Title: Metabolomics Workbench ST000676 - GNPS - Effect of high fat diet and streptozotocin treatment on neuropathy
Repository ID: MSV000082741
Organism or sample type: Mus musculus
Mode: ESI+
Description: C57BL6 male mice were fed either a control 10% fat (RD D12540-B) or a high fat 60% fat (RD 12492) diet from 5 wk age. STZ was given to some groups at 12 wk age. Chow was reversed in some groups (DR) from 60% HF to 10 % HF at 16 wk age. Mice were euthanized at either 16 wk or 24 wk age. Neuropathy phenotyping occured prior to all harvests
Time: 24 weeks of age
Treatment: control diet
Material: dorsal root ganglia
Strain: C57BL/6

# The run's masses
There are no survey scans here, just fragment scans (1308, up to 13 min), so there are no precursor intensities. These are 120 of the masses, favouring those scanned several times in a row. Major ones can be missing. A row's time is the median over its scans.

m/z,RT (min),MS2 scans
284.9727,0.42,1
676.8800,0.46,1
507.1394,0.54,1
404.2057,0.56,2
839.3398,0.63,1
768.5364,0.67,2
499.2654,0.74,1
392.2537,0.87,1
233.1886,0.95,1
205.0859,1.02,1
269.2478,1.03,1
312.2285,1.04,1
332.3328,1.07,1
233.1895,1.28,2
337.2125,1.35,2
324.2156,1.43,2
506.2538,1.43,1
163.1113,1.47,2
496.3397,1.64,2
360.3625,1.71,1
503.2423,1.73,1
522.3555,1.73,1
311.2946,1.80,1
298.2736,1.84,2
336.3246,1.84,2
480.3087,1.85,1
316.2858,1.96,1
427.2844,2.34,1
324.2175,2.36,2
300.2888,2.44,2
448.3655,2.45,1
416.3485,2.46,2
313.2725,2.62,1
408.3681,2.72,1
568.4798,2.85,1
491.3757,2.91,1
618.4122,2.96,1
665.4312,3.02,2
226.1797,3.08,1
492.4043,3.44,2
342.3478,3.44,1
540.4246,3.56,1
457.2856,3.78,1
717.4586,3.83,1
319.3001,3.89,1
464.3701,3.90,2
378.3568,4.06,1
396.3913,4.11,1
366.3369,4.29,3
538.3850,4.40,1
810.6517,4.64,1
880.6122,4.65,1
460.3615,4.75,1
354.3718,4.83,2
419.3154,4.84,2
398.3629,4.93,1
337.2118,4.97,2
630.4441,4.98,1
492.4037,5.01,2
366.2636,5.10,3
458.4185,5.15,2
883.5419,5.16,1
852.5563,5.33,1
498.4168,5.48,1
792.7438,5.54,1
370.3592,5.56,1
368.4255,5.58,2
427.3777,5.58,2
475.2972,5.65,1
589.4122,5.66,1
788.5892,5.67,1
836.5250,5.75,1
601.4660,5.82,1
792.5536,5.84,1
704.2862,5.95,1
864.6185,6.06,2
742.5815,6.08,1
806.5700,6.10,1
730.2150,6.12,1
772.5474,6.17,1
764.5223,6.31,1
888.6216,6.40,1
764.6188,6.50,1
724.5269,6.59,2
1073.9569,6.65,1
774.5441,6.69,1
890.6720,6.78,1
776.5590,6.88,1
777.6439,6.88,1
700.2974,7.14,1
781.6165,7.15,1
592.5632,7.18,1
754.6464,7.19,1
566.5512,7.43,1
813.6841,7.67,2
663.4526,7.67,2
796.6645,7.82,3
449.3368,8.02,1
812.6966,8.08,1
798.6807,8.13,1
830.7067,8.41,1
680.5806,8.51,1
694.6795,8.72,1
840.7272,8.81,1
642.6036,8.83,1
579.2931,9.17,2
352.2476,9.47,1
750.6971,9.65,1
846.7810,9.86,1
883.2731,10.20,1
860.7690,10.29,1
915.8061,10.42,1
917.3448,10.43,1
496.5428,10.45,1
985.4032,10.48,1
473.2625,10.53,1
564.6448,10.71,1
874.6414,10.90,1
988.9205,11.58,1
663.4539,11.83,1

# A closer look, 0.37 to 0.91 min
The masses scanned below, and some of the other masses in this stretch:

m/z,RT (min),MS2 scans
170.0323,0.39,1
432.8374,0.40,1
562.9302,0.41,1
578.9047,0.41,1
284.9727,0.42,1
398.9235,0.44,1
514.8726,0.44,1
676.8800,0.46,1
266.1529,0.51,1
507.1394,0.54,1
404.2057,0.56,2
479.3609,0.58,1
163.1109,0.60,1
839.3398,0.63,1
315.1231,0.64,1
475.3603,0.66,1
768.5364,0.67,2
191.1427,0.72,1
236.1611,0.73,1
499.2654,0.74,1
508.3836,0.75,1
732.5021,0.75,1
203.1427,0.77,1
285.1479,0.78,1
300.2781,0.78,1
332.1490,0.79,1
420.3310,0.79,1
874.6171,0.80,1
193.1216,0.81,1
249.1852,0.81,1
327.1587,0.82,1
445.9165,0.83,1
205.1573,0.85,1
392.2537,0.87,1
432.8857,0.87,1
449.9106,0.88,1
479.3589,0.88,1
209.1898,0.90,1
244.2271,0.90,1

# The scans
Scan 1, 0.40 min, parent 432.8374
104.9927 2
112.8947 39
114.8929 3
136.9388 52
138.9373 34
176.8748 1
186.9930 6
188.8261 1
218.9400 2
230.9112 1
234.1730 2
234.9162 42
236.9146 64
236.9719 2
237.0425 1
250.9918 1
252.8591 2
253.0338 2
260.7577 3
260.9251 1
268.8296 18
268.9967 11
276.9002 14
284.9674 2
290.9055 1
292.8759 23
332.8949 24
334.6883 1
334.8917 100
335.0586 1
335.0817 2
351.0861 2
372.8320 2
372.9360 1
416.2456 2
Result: Likely inorganic or metal-containing ion.

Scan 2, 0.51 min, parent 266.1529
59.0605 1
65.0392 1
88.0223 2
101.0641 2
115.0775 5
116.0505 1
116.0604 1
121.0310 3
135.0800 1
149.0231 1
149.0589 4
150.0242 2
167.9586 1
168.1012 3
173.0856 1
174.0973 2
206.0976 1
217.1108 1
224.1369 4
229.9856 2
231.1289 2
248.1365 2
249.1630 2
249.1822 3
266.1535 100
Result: Small ions: 116.0505 C8H6N+, 65.0392 C5H5+, 59.0605 C2H7N2+. Formula: undetermined. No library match.

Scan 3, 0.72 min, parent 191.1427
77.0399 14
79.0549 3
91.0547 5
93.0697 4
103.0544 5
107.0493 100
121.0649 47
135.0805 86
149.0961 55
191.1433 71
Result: Composition C13H19O+; not identified further.
Peak assignments: 191.1433 C13H19O+ precursor; 149.0961 C10H13O+ loss of C3H6; 135.0805 C9H11O+ loss of C4H8; 121.0649 C8H9O+ loss of C5H10; 107.0493 C7H7O+ loss of C6H12; 103.0544 C8H7+ loss of C5H12O; 91.0547 C7H7+

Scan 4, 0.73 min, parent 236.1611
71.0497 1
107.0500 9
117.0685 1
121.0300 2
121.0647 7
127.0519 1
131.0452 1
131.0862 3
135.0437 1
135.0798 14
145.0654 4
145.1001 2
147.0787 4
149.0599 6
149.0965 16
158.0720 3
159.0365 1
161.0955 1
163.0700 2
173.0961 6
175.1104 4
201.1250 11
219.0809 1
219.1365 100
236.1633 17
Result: Neutral losses: H2O + NH3 to 201.1250. Tentative formulas, best first: C12H23NNaO2+, score 0.10. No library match.

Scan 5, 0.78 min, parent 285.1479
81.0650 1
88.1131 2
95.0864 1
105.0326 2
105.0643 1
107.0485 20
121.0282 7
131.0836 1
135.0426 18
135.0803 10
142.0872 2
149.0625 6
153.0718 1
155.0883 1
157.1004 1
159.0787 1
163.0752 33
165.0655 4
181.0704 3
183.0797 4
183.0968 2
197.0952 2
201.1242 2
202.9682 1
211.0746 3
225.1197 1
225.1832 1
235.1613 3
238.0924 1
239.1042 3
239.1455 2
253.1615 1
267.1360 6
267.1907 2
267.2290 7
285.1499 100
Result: Best ion formula, uncertain: C18H21O3+. A better scan would help confirm this.
Peak assignments: 285.1499 C18H21O3+ precursor; 211.0746 C14H11O2+ loss of C4H10O; 197.0952 C14H13O+ loss of C4H8O2; 183.0797 C13H11O+; 163.0752 C10H11O2+; 135.0803 C9H11O+; 121.0282 C7H5O2+; 107.0485 C7H7O+; 105.0326 C7H5O+; 95.0864 C7H11+

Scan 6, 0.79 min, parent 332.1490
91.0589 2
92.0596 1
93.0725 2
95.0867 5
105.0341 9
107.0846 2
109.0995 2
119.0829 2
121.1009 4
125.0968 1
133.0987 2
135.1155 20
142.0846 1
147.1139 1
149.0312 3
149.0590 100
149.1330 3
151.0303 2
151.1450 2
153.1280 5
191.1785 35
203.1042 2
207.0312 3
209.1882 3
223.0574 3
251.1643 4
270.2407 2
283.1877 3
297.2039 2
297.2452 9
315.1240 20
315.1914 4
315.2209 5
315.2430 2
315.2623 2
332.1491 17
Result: Neutral losses: NH3 to 315.1240. Small ions: 153.1280 C10H17O+. Formula: undetermined. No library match.

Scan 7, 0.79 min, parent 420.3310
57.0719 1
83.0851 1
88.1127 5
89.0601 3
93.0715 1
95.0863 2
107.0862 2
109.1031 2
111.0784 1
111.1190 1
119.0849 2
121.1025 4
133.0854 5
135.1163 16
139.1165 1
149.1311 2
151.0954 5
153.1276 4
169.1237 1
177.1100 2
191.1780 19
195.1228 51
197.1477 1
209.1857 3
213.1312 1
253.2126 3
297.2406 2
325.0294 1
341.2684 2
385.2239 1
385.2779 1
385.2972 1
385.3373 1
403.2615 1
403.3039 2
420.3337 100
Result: C22H46NO6+; most likely C22H42O6 as [M+NH4]+. No structure assigned.
Peak assignments: 420.3337 C22H46NO6+ precursor; 403.3039 C22H43O6+ loss of NH3; 341.2684 C20H37O4+; 195.1228 C8H19O5+; 153.1276 C10H17O+; 135.1163 C10H15+; 119.0849 C9H11+; 107.0862 C8H11+

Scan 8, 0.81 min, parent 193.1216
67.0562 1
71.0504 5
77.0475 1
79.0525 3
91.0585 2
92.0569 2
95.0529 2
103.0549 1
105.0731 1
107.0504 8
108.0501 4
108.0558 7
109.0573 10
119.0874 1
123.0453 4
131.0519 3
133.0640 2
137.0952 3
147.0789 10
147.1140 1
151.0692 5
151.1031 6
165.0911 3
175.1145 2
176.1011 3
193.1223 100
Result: Composition C12H17O2+; not identified further.

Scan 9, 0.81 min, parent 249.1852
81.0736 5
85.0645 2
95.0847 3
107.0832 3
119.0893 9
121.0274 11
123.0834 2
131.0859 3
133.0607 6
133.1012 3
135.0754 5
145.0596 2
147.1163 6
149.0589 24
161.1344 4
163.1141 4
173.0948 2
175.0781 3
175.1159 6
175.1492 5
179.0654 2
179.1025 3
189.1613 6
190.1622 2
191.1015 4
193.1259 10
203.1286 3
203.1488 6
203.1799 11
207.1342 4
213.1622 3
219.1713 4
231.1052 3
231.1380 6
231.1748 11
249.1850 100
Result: Composition C16H25O2+; not identified further.

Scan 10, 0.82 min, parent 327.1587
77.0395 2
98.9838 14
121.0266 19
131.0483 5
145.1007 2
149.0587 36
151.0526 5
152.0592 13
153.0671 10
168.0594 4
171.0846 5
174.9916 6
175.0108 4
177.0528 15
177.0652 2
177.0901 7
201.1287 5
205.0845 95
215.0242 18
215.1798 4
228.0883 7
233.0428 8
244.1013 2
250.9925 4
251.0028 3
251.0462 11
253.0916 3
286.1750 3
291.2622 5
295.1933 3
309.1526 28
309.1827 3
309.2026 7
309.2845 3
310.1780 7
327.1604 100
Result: Composition C20H23O4+; not identified further. A better scan would help confirm this.

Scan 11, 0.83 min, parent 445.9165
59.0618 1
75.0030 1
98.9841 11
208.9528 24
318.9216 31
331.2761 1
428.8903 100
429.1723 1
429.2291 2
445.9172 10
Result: Likely Tris(1,3-dichloro-2-propyl) phosphate, O=P(OC(CCl)CCl)(OC(CCl)CCl)OC(CCl)CCl (C9H15Cl6O4P, [M+NH4]+). Likely class: Organic phosphoric acids and derivatives.
Peak assignments: 445.9172 C9H19Cl6NO4P+ precursor; 428.8903 C9H16Cl6O4P+ loss of NH3; 208.9528 C3H8Cl2O4P+
Structure candidates for C9H15Cl6O4P [M+NH4]+, most likely first: 0.74 Tris(1,3-dichloro-2-propyl) phosphate, O=P(OC(CCl)CCl)(OC(CCl)CCl)OC(CCl)CCl; 0.07 tris(2,3-dichloropropyl) phosphate, O=P(OCC(Cl)CCl)(OCC(Cl)CCl)OCC(Cl)CCl; 0.19 not listed

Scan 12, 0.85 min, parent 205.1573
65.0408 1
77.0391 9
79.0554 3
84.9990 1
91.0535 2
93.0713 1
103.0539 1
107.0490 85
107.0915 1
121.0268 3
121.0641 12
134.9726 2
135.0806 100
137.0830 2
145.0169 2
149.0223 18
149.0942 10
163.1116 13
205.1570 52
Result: Neutral losses: C3H6 to 163.1116. Small ions: 135.0806 C9H11O+, 77.0391 C6H5+. Tentative formulas, best first: C14H21O+, score 0.44. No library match.

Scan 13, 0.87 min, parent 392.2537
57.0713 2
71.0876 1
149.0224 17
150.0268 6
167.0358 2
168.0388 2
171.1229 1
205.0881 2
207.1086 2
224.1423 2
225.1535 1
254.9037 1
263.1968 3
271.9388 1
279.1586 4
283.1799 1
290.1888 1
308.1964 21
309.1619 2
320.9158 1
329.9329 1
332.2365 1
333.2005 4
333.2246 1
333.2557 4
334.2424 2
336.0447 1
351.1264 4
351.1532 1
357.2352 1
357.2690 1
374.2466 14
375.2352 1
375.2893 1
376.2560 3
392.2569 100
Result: C21H34N3O4+; most likely C21H33N3O4 as [M+H]+. No structure assigned. A better scan would help confirm this.
Peak assignments: 392.2569 C21H34N3O4+ precursor; 333.2557 C20H33N2O2+ loss of CHNO2; 308.1964 C16H26N3O3+ loss of C5H8O; 283.1799 C18H23N2O+; 279.1586 C16H23O4+; 263.1968 C12H27N2O4+
Structure candidates for C21H33N3O4 [M+H]+, most likely first: 0.14 CC(C)(C)C(=O)Nc1cc(NC(=O)C(C)(C)C)c(O)c(NC(=O)C(C)(C)C)c1 (in silico); 0.86 not listed

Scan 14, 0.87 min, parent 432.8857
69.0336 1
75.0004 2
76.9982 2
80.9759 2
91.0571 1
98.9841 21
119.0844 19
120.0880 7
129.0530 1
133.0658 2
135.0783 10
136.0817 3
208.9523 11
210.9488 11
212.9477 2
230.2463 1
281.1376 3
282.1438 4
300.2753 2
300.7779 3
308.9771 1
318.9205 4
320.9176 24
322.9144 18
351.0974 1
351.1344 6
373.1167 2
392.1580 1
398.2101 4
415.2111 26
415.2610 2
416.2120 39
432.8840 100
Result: Likely inorganic or metal-containing ion.

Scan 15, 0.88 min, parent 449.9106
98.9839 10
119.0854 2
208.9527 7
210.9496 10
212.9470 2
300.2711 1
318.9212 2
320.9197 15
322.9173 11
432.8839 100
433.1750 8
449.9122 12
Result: Likely inorganic or metal-containing ion.

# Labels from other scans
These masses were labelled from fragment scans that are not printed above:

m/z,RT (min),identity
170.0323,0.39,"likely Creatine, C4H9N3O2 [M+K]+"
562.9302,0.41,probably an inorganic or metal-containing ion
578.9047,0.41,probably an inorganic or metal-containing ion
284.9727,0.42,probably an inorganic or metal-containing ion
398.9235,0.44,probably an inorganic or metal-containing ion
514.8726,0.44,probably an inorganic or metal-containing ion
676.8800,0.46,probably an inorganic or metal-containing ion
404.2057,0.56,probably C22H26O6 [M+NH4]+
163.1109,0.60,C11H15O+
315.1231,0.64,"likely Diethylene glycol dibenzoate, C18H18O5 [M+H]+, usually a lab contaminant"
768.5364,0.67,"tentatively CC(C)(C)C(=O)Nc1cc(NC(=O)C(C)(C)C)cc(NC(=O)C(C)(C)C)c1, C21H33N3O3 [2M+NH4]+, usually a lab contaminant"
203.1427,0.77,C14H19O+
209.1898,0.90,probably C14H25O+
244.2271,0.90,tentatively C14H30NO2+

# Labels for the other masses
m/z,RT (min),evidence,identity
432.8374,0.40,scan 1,probably an inorganic or metal-containing ion
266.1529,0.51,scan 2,not assigned
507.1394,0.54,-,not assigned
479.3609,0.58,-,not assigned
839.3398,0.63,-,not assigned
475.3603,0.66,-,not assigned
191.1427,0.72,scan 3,C13H19O+
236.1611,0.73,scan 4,not assigned
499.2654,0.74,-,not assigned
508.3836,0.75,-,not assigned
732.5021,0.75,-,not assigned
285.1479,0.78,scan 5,tentatively C18H21O3+
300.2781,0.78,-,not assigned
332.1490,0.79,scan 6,not assigned
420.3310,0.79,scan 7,probably C22H42O6 [M+NH4]+
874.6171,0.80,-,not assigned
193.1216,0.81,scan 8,probably C12H17O2+
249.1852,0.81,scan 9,probably C16H25O2+
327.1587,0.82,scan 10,probably C20H23O4+
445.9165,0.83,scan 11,"likely Tris(1,3-dichloro-2-propyl) phosphate, C9H15Cl6O4P [M+NH4]+, usually a lab contaminant"
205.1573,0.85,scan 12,not assigned
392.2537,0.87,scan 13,probably C21H33N3O4 [M+H]+
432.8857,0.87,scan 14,probably an inorganic or metal-containing ion
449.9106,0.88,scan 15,probably an inorganic or metal-containing ion
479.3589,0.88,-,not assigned